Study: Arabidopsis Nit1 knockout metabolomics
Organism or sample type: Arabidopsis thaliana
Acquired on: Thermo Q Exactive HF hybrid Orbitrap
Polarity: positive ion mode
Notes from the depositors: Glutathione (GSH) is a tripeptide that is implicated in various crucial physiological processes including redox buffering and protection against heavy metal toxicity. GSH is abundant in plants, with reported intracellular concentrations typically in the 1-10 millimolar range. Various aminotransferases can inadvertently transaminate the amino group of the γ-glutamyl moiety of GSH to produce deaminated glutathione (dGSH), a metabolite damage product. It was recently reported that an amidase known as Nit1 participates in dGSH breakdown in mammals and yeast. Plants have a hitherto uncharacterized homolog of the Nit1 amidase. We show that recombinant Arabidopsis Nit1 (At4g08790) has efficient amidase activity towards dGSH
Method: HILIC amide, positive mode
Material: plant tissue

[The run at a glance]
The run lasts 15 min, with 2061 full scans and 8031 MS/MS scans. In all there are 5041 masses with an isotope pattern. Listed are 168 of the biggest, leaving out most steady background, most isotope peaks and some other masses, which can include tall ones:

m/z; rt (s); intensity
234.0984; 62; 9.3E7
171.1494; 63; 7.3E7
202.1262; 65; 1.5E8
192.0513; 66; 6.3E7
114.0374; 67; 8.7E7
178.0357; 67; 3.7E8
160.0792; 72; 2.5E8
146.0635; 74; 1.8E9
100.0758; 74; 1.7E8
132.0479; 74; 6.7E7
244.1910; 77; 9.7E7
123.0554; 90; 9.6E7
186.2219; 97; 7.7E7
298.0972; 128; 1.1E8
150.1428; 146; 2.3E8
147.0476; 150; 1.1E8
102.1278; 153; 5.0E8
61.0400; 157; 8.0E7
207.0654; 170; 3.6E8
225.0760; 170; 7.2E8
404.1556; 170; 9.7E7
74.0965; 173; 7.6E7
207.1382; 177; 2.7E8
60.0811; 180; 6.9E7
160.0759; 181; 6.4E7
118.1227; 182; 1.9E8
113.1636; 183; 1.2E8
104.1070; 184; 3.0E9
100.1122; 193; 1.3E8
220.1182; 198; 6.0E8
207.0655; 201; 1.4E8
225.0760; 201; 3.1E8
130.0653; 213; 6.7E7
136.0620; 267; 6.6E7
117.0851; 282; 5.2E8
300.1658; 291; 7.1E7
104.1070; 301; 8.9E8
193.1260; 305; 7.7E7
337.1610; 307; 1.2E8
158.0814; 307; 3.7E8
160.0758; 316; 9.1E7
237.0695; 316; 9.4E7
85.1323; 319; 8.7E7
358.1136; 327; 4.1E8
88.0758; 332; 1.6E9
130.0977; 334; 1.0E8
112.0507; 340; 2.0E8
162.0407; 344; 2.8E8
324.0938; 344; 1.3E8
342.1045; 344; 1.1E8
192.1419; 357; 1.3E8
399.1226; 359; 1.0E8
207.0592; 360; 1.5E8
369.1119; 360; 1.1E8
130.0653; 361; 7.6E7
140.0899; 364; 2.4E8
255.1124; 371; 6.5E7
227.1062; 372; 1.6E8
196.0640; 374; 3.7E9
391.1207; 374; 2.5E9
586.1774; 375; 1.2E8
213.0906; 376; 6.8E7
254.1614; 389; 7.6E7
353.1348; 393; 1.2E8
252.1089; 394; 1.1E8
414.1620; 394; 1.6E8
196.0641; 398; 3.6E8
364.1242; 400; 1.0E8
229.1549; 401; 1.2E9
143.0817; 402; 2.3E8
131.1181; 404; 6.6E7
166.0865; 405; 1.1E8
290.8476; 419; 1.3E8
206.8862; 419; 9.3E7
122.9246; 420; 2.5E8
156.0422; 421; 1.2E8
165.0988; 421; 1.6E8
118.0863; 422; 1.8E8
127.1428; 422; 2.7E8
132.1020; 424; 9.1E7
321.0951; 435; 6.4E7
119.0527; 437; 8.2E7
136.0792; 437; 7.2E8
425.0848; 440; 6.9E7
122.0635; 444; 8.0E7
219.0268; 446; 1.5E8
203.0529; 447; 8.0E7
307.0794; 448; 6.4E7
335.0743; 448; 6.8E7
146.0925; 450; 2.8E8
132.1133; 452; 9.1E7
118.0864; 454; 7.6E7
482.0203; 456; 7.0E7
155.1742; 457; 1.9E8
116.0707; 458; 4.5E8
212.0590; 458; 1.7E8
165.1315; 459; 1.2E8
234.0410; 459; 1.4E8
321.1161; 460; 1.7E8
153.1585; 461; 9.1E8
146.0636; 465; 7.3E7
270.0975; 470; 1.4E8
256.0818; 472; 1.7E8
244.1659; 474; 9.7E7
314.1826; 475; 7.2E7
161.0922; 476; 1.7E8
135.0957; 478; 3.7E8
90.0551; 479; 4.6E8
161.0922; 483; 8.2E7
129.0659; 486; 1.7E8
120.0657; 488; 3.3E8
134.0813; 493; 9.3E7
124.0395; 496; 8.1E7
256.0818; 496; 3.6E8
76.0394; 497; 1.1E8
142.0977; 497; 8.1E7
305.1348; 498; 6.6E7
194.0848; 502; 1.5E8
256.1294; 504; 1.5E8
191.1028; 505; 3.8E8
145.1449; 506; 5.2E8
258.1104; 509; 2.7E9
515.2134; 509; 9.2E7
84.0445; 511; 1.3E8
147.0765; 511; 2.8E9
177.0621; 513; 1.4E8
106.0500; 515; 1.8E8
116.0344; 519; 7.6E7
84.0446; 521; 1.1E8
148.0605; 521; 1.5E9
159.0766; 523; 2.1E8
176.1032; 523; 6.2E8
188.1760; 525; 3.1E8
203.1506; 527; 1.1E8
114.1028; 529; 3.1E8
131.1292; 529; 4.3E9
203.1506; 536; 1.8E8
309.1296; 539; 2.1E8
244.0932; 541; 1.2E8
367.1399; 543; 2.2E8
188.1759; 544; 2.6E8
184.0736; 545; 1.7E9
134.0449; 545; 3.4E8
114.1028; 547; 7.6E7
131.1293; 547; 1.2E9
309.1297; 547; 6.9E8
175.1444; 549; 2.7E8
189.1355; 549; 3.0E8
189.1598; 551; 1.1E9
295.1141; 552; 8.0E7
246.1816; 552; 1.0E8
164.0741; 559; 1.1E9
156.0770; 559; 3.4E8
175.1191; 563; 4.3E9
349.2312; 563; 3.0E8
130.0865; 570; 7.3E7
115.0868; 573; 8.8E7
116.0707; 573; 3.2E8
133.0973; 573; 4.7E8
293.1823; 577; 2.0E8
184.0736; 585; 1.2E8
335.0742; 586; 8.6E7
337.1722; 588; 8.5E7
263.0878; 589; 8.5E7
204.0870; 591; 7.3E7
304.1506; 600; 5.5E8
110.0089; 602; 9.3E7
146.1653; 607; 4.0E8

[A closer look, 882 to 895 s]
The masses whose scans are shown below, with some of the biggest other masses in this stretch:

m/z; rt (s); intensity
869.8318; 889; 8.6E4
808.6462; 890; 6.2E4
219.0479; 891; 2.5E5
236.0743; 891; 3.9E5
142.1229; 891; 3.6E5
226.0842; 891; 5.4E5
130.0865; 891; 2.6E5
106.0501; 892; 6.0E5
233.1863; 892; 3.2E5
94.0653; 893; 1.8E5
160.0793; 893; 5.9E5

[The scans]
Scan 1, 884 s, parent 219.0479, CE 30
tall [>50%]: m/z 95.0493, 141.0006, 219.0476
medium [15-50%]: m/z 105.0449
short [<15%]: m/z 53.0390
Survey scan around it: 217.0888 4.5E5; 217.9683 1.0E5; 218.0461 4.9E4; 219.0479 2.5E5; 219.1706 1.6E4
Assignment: [M+H]+ of C12H10O2S, probably Diphenylsulfone, O=S(=O)(c1ccccc1)c1ccccc1. (p = 0.90). Class: Benzene and substituted derivatives.
Ranked candidates for C12H10O2S [M+H]+:
  0.90 Diphenylsulfone, O=S(=O)(c1ccccc1)c1ccccc1
  0.10 not listed
Assigned peaks:
  m/z 219.0476 C12H11O2S+ precursor
  m/z 141.0006 C6H5O2S+
  m/z 95.0493 C6H7O+
  m/z 53.0390 C4H5+

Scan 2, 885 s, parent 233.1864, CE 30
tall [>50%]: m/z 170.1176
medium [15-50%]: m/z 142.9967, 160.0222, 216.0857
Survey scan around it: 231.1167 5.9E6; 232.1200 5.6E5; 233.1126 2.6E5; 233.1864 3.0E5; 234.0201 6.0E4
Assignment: Ion formula probably C11H25N2O3+. (p = 0.72).
Ranked candidates for C11H21NO3 [M+NH4]+:
  0.18 Ethyl 3-(N-butylacetamido)propionate, CCCCN(CCC(=O)OCC)C(C)=O
  0.82 not listed
Assigned peaks:
  m/z 170.1176 C9H16NO2+

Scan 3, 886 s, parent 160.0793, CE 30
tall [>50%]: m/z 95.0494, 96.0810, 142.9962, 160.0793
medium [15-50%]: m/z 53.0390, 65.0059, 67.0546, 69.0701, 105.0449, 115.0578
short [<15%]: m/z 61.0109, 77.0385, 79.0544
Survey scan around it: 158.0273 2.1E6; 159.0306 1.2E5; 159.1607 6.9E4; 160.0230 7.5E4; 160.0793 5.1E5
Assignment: [M+H]+ of C7H13NOS; best candidate, uncertain: 6-methylsulfinylhexanenitrile, C[S+]([O-])CCCCCC#N. (p = 0.52).
Ranked candidates for C7H13NOS [M+H]+:
  0.52 6-methylsulfinylhexanenitrile, C[S+]([O-])CCCCCC#N
  0.07 6-(methylthio)hexanenitrile oxide, CSCCCCCC#[N+][O-]
  0.41 not listed
Assigned peaks:
  m/z 160.0793 C7H14NOS+ precursor
  m/z 115.0578 C6H11S+
  m/z 96.0810 C6H10N+
  m/z 95.0494 C6H7O+
  m/z 79.0544 C6H7+
  m/z 77.0385 C6H5+
  m/z 69.0701 C5H9+
  m/z 67.0546 C5H7+
  m/z 65.0059 CH5OS+
  m/z 61.0109 C2H5S+
  m/z 53.0390 C4H5+

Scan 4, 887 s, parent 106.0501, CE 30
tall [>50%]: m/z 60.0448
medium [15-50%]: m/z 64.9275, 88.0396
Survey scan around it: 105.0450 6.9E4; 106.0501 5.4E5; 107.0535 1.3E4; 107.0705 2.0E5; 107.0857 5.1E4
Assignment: [M+H]+ of C3H7NO3; best candidate, uncertain: SERINE, NC(CO)C(=O)O. (p = 0.62). Class: Carboxylic acids and derivatives.
Ranked candidates for C3H7NO3 [M+H]+:
  0.62 SERINE, NC(CO)C(=O)O
  0.38 not listed
Assigned peaks:
  m/z 88.0396 C3H6NO2+
  m/z 60.0448 C2H6NO+

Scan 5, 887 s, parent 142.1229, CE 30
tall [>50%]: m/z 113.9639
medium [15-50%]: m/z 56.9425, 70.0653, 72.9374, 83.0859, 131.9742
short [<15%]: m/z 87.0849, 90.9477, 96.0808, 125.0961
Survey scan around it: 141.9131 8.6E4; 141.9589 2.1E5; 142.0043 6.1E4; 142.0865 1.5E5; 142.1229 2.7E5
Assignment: Ion formula C8H16NO+; adduct and structure open. Some main peaks are unassigned, so the spectrum may be mixed. The spectrum may be mixed.

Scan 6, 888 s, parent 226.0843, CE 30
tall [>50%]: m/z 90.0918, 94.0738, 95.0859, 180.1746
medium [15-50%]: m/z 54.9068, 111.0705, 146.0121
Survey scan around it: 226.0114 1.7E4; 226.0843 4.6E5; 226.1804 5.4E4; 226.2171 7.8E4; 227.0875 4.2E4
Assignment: Ion formula C9H17KNO3+; adduct and structure open. Another ion of the same compound would help confirm this.

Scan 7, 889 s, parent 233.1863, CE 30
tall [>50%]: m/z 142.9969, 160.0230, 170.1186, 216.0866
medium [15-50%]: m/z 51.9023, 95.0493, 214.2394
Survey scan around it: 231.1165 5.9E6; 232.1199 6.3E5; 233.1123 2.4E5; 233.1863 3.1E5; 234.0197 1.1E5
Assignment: Ion formula probably C11H25N2O3+. Some main peaks are unassigned, so the spectrum may be mixed.

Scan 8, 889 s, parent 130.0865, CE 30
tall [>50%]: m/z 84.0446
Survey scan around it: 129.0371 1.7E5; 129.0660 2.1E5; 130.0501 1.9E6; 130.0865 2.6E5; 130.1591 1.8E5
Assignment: [M+H]+ of C6H11NO2; best candidate, uncertain: Pipecolic acid, O=C(O)C1CCCCN1. (p = 0.65) Class: Carboxylic acids and derivatives. The spectrum may be mixed.
Ranked candidates for C6H11NO2 [M+H]+:
  0.65 Pipecolic acid, O=C(O)C1CCCCN1
  0.35 not listed
Assigned peaks:
  m/z 84.0446 C4H6NO+

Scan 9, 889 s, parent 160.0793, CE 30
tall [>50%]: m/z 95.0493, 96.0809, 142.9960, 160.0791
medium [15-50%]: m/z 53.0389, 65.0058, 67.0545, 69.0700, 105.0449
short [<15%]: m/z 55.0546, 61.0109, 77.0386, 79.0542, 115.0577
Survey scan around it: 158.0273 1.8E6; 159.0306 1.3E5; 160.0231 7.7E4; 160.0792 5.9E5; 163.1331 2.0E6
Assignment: [M+H]+ of C7H13NOS; best candidate, uncertain: 6-methylsulfinylhexanenitrile, C[S+]([O-])CCCCCC#N. (p = 0.52).
Ranked candidates for C7H13NOS [M+H]+:
  0.52 6-methylsulfinylhexanenitrile, C[S+]([O-])CCCCCC#N
  0.07 6-(methylthio)hexanenitrile oxide, CSCCCCCC#[N+][O-]
  0.41 not listed
Assigned peaks:
  m/z 160.0791 C7H14NOS+ precursor
  m/z 115.0577 C6H11S+
  m/z 96.0809 C6H10N+
  m/z 95.0493 C6H7O+
  m/z 79.0542 C6H7+
  m/z 77.0386 C6H5+
  m/z 69.0700 C5H9+
  m/z 67.0545 C5H7+
  m/z 65.0058 CH5OS+
  m/z 61.0109 C2H5S+
  m/z 55.0546 C4H7+
  m/z 53.0389 C4H5+

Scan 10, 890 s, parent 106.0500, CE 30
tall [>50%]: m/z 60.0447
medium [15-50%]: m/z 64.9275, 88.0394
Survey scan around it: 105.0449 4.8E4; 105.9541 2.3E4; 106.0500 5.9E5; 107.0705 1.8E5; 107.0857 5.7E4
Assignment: [M+H]+ of C3H7NO3; best candidate, uncertain: SERINE, NC(CO)C(=O)O. (p = 0.62). Class: Carboxylic acids and derivatives.
Ranked candidates for C3H7NO3 [M+H]+:
  0.62 SERINE, NC(CO)C(=O)O
  0.38 not listed
Assigned peaks:
  m/z 88.0394 C3H6NO2+
  m/z 60.0447 C2H6NO+

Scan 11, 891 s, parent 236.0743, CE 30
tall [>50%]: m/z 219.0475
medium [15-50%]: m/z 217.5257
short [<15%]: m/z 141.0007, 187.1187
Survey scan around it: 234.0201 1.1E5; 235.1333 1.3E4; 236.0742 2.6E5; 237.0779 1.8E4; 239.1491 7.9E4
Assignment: Ion formula probably C12H14NO2S+. (p = 0.89).
Assigned peaks:
  m/z 219.0475 C12H11O2S+
  m/z 141.0007 C6H5O2S+

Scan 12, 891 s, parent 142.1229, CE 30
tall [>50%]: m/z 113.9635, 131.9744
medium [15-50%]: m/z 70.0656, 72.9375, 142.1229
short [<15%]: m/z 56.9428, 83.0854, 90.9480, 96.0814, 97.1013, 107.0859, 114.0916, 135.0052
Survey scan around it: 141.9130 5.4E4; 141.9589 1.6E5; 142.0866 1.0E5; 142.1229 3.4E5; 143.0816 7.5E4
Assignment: Ion formula C8H16NO+; adduct and structure open. Possibly formed in the source. Some main peaks are unassigned, so the spectrum may be mixed. The spectrum may be mixed.

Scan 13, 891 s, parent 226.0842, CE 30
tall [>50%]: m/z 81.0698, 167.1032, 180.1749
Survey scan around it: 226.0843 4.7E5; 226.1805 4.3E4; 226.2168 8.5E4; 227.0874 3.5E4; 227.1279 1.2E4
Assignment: Ion formula C9H17KNO3+; adduct and structure open. Another ion of the same compound would help confirm this.

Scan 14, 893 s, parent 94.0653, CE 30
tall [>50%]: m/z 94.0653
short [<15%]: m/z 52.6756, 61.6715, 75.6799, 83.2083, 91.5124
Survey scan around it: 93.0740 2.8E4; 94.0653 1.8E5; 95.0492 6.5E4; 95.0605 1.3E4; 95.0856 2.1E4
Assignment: Ion formula C6H8N+; adduct and structure open. Possibly formed in the source.

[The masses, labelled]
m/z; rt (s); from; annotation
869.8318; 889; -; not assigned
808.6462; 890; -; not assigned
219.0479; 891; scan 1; likely Diphenylsulfone, C12H10O2S [M+H]+, usually a lab contaminant
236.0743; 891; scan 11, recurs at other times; tentatively C12H14NO2S+ (perhaps background, or a peak's tail)
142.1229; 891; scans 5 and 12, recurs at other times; probably C8H16NO+ (the spectrum may be mixed) (perhaps background, or a peak's tail)
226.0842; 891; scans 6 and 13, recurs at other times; probably C9H17KNO3+ (perhaps background, or a peak's tail)
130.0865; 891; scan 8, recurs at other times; tentatively Pipecolic acid, C6H11NO2 [M+H]+ (the spectrum may be mixed) (perhaps background, or a peak's tail)
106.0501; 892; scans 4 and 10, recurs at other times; tentatively SERINE, C3H7NO3 [M+H]+ (perhaps background, or a peak's tail)
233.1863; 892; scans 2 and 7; tentatively C11H25N2O3+
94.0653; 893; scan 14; probably C6H8N+
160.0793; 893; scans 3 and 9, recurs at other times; tentatively 6-methylsulfinylhexanenitrile, C7H13NOS [M+H]+ (perhaps background, or a peak's tail)